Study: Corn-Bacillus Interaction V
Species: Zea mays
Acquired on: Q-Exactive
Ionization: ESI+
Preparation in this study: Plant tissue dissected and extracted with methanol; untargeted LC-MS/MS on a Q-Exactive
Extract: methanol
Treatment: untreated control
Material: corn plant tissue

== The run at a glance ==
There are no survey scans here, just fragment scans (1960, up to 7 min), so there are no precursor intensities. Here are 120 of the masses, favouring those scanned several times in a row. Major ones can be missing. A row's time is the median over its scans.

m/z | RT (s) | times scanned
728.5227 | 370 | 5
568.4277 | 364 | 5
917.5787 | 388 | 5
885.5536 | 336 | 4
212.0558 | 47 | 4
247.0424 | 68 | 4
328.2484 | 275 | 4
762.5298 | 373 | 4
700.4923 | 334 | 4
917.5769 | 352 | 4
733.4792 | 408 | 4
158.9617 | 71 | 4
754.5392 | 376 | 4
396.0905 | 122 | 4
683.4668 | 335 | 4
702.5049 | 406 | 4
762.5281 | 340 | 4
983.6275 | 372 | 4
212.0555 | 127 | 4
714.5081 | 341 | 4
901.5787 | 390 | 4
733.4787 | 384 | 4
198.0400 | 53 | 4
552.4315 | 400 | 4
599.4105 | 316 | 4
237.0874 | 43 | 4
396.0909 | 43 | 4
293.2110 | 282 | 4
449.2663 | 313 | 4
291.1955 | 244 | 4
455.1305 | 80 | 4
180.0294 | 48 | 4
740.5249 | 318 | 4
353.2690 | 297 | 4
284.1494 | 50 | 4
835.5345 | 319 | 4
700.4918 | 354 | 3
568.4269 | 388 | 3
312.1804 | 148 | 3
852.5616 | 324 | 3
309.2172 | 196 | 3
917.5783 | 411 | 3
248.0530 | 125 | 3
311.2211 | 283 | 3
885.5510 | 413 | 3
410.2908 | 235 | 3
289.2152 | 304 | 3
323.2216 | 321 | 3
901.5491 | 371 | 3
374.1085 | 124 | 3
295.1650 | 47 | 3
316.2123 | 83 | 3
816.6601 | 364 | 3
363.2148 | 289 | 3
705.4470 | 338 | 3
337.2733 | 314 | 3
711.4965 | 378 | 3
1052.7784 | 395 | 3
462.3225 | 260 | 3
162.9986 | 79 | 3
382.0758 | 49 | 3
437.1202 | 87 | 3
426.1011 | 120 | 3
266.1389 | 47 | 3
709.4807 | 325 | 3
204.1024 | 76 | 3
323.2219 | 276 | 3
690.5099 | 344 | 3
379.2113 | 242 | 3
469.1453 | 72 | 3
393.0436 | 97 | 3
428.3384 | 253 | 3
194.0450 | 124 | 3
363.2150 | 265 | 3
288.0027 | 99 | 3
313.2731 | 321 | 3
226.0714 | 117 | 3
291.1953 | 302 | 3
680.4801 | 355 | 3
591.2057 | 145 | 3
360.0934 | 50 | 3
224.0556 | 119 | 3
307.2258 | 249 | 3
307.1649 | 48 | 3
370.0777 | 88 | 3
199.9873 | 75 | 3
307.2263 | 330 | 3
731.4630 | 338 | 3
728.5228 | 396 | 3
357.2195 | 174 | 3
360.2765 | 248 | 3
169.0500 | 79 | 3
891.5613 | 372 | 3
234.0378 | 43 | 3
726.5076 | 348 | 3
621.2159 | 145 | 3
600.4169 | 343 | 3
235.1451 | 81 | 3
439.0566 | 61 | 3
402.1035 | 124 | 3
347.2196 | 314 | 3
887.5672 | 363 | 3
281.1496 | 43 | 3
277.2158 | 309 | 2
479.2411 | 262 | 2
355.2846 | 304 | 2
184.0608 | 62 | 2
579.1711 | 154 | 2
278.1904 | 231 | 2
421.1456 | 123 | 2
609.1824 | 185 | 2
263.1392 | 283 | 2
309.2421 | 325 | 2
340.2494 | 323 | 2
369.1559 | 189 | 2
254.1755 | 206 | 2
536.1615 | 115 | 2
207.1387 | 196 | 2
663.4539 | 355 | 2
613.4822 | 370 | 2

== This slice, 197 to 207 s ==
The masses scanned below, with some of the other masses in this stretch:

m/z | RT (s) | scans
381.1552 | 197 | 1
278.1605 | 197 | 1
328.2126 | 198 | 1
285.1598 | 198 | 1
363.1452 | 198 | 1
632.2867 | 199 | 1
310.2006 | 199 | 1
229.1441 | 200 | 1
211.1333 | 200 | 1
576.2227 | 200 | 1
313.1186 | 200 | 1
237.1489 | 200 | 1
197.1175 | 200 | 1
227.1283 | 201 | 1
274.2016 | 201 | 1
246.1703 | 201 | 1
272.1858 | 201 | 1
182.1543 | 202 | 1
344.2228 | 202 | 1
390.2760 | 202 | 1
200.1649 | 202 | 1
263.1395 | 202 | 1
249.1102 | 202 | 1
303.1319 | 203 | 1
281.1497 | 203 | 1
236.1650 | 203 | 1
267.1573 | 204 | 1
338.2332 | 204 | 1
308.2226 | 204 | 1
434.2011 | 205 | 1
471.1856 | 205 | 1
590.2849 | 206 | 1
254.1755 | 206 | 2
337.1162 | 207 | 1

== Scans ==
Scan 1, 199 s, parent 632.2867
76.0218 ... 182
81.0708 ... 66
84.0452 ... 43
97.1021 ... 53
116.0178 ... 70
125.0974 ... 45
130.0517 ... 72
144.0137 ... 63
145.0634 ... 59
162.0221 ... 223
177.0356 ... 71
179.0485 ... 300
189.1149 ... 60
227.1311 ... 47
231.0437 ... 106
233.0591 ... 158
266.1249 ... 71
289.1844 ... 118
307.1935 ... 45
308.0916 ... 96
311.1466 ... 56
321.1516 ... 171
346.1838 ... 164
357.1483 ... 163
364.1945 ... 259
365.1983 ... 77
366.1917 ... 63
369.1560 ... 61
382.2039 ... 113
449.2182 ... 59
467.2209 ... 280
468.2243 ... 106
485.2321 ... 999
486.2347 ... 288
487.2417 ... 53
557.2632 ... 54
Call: C28H46N3O11S+; most likely C28H45N3O11S as [M+H]+. No structure assigned. This scan alone may not settle the call.

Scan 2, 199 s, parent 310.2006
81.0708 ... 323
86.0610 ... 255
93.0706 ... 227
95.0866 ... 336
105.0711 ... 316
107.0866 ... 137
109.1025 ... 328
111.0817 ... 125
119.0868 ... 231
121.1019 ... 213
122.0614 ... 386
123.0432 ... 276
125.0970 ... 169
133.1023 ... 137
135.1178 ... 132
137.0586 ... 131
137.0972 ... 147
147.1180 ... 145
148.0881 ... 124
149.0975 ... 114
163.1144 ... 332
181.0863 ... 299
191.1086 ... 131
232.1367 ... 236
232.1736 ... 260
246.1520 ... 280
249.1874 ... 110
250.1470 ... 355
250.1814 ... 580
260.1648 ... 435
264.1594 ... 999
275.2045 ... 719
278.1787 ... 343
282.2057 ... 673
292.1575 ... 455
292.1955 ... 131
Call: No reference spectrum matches. No formula scored well. Precursor loses CO to 282.2057, C2H6O to 264.1594. Low-mass fragments fit 135.1178 C10H15+, 125.0970 C8H13O+, 93.0706 C7H9+.

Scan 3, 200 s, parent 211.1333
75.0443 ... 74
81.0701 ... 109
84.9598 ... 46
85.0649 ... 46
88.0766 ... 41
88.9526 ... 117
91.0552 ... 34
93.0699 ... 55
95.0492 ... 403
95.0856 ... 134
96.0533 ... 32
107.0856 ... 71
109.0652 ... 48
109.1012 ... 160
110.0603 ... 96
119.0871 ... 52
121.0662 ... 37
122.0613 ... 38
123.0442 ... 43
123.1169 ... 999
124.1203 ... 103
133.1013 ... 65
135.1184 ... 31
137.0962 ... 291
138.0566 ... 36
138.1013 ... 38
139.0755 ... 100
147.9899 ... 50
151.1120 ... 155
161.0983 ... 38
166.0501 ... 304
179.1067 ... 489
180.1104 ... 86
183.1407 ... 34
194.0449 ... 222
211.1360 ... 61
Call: C12H19O3+; most likely C12H18O3 as [M+H]+. No structure assigned.

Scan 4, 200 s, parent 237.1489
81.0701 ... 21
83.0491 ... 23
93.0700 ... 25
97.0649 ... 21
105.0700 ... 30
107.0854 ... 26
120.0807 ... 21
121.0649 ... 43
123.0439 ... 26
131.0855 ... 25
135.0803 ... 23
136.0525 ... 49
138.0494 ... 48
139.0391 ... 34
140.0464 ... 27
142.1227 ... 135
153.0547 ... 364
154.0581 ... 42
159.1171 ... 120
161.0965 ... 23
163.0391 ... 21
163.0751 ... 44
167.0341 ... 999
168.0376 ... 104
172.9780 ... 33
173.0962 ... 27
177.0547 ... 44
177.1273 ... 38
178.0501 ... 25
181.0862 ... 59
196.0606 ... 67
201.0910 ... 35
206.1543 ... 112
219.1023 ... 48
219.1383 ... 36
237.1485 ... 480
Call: Fragments: 181.0862 C10H13O3+, 163.0751 C10H11O2+, 159.1171 C12H15+, 153.0547 C8H9O3+, 121.0649 C8H9O+. C14H21O3+; most likely C14H20O3 as [M+H]+. No structure assigned. Much of the strong signal is not assigned to this ion.

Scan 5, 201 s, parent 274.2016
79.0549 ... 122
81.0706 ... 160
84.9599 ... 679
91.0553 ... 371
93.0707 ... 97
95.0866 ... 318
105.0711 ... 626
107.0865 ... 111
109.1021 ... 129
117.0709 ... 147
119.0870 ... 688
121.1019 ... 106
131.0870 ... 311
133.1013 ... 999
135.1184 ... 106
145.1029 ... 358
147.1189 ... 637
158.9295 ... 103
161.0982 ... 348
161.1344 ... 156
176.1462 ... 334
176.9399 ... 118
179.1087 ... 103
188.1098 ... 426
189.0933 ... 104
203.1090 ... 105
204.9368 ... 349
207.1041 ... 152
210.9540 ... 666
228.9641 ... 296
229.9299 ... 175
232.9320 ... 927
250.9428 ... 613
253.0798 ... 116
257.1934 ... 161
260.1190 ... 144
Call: Tentative composition C14H28NO4+. This scan alone may not settle the call. Much of the strong signal is not assigned to this ion.

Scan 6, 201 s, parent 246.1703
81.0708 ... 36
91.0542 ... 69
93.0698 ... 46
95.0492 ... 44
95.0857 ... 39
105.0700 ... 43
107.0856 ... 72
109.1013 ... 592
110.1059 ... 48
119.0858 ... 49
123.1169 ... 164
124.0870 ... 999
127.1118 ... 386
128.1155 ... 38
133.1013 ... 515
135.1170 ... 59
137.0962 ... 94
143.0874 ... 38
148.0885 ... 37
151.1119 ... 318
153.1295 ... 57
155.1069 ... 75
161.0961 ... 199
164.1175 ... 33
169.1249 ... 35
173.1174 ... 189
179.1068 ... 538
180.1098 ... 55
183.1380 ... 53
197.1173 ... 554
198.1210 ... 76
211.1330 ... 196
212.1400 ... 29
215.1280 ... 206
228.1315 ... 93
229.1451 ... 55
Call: C12H24NO4+; most likely C12H20O4 as [M+NH4]+. No structure assigned.

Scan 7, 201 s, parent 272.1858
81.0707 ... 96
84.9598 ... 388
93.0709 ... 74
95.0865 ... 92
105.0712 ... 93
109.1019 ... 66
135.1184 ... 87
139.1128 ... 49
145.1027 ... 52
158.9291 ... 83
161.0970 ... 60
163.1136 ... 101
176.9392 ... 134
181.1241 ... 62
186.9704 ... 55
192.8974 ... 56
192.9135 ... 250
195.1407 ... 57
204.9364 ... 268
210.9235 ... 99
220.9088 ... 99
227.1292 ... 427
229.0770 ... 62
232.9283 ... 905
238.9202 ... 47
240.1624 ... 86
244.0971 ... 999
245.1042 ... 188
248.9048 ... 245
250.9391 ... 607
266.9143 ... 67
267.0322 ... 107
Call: Tentative composition C14H26NO4+. Much of the strong signal is not assigned to this ion.

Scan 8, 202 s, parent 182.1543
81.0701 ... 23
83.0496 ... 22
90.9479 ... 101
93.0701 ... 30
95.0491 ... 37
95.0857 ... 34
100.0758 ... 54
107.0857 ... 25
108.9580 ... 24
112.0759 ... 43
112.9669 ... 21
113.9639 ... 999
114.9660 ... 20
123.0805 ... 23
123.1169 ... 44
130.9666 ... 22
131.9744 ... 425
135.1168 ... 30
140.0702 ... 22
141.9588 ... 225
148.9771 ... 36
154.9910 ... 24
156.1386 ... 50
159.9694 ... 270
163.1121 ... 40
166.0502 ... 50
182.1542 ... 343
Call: Tentative composition C11H20NO+. Another ion of the same compound would help confirm this. Much of the strong signal is not assigned to this ion.

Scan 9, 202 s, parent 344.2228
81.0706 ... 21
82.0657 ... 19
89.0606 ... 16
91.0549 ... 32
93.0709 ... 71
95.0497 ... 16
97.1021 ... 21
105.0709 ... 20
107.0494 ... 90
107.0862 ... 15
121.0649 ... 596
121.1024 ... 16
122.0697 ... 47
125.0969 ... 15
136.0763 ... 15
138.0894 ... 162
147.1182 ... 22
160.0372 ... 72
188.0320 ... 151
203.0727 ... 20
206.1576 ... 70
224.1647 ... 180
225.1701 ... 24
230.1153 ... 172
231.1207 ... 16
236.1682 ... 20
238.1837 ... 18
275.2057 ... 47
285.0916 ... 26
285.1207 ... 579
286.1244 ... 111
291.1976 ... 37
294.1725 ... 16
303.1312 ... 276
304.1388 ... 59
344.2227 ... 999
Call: Tentative composition C21H30NO3+. This scan alone may not settle the call.

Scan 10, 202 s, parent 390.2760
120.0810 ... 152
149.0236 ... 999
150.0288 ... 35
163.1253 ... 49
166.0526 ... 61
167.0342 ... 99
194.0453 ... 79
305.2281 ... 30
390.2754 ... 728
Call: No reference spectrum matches. Formula candidates: C20H41NO4P+ 0.11. Low-mass fragments fit 120.0810 C8H10N+. Often a marker: 120.0810 (phenylalanine immonium); isomers are possible.

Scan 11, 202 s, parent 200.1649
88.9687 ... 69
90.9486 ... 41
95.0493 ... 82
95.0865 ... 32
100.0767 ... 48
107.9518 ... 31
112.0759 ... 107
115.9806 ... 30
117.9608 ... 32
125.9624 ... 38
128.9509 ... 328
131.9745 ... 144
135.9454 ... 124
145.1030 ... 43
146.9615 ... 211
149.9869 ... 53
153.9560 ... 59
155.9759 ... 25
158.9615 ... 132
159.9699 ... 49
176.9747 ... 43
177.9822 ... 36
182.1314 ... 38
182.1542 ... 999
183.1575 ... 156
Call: Tentative composition C11H22NO2+.

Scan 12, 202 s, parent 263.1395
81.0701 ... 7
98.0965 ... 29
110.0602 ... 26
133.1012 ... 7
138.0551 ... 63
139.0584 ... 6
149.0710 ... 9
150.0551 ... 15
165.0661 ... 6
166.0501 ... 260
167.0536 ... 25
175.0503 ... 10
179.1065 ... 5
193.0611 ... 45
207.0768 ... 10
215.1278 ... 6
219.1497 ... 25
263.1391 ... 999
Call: Tentative composition C14H19N2O3+. This scan alone may not settle the call.

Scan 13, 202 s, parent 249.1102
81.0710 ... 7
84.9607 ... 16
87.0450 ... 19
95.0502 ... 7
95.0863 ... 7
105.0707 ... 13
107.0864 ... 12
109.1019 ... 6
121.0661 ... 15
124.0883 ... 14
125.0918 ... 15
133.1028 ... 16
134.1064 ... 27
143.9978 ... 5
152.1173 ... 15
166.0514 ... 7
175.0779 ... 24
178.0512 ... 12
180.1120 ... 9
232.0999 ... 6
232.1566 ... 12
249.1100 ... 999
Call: Peaks explained: 107.0864 C8H11+, 105.0707 C8H9+, 87.0450 C4H7O2+. Tentative composition C12H18NaO4+.

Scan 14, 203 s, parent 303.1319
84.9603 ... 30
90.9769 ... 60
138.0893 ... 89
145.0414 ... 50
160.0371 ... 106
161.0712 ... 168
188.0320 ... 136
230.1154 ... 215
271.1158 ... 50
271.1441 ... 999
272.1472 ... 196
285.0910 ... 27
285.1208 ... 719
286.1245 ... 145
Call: C14H20N2NaO4+; most likely C14H20N2O4 as [M+Na]+. No structure assigned. Another ion of the same compound would help confirm this.

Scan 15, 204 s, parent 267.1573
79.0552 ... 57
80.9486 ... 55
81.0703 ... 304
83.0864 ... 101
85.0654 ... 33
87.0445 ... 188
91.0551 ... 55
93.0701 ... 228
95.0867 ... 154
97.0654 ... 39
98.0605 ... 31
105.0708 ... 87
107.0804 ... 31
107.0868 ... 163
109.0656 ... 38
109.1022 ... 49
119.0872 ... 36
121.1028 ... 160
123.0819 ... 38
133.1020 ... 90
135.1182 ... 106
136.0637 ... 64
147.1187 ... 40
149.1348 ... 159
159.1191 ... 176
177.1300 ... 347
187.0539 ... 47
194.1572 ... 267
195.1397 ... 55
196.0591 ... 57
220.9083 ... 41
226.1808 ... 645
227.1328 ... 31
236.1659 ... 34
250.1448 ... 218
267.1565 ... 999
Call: Tentative composition C13H24NaO4+.

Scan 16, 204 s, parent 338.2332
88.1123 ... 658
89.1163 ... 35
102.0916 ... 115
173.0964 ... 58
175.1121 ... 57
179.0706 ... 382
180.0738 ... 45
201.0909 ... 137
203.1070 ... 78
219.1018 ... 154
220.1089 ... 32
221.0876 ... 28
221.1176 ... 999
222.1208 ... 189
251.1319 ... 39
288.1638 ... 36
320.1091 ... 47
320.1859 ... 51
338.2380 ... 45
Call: Fragments: 221.1176 C13H17O3+, 179.0706 C10H11O3+, 102.0916 C5H12NO+, 88.1123 C5H14N+. Tentative composition C19H32NO4+.

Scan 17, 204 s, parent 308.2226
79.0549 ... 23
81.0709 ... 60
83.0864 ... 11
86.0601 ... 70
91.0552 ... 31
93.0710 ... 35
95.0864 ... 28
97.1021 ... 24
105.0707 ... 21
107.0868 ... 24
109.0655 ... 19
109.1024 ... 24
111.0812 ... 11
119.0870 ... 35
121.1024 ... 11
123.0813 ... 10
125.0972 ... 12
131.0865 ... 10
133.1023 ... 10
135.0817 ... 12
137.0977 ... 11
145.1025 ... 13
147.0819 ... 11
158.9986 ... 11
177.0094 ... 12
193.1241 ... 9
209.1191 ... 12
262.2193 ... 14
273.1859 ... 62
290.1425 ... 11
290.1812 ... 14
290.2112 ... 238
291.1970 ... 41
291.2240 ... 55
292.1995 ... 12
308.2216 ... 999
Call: Ion formula C18H30NO3+; adduct and structure open.
Possible structures for C18H29NO3 [M+H]+ (probability):
- O=C(O)CC1(CN2CC3(CCCCC3)CC2=O)CCCCC1 0.06
- CC12CC(O)C3C(CCC4NC(=O)CCC43C)C1CCC2O 0.04
- other 0.90

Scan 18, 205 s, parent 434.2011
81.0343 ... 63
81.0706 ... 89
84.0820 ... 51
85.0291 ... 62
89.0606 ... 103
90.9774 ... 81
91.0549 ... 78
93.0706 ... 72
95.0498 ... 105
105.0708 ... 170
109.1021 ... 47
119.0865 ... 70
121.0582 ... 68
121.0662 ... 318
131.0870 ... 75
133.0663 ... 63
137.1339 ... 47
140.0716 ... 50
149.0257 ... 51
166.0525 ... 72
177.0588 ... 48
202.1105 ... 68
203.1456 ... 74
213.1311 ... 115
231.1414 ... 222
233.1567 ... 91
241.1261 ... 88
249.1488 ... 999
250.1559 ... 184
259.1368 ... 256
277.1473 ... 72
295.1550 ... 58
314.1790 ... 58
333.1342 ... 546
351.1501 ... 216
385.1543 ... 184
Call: Tentative composition C19H32NO10+. This scan alone may not settle the call.

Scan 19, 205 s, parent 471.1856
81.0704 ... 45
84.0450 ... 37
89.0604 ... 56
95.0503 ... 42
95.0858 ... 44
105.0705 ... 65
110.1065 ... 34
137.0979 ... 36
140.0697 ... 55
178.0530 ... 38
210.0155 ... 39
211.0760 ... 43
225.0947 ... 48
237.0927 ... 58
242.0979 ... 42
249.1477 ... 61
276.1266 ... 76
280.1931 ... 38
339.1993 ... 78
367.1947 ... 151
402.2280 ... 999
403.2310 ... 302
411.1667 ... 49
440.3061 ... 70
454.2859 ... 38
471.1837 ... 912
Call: Tentative composition C20H32NaO11+. This scan alone may not settle the call. Much of the strong signal is not assigned to this ion.

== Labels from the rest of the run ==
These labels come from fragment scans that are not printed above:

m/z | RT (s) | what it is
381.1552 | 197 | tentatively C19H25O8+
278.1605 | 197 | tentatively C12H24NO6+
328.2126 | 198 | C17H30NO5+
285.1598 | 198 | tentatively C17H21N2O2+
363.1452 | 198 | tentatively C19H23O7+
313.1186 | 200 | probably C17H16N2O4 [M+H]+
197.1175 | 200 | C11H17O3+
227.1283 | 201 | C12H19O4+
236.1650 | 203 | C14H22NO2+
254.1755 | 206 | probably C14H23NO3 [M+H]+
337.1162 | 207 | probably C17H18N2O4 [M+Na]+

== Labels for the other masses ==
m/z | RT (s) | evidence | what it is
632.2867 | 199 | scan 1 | probably C28H45N3O11S [M+H]+
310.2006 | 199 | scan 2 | unknown
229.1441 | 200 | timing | probably [M+H]+ of the molecule that gives 246.1703 (C12H20O4)
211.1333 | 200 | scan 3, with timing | probably [M+H-H2O]+ of the molecule that gives 246.1703 (C12H20O4)
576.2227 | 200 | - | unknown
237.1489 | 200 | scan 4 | probably C14H20O3 [M+H]+ (the spectrum may be mixed)
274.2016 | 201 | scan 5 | tentatively C14H28NO4+ (the spectrum may be mixed)
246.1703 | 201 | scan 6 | probably C12H20O4 [M+NH4]+
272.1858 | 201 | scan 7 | tentatively C14H26NO4+ (the spectrum may be mixed)
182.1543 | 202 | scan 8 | tentatively C11H20NO+ (the spectrum may be mixed)
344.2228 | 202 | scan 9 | tentatively C21H30NO3+
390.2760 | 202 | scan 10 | unknown
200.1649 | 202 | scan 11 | tentatively C11H22NO2+
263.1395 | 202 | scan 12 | tentatively C14H19N2O3+
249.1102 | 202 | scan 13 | tentatively C12H18NaO4+
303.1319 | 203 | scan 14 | probably C14H20N2O4 [M+Na]+
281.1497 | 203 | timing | probably [M+H]+ of the molecule that gives 303.1319 (C14H20N2O4)
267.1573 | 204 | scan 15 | tentatively C13H24NaO4+
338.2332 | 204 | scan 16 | tentatively C19H32NO4+
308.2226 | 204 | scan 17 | C18H30NO3+
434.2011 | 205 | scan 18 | tentatively C19H32NO10+
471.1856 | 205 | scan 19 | tentatively C20H32NaO11+ (the spectrum may be mixed)
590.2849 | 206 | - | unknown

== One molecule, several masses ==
- At 201 s, 3 masses probably come from one molecule, C12H20O4: 246.1703 [M+NH4]+, 229.1441 [M+H]+ and 211.1333 [M+H-H2O]+.
- At 203 s, 2 masses probably come from one molecule, C14H20N2O4: 303.1319 [M+Na]+ and 281.1497 [M+H]+.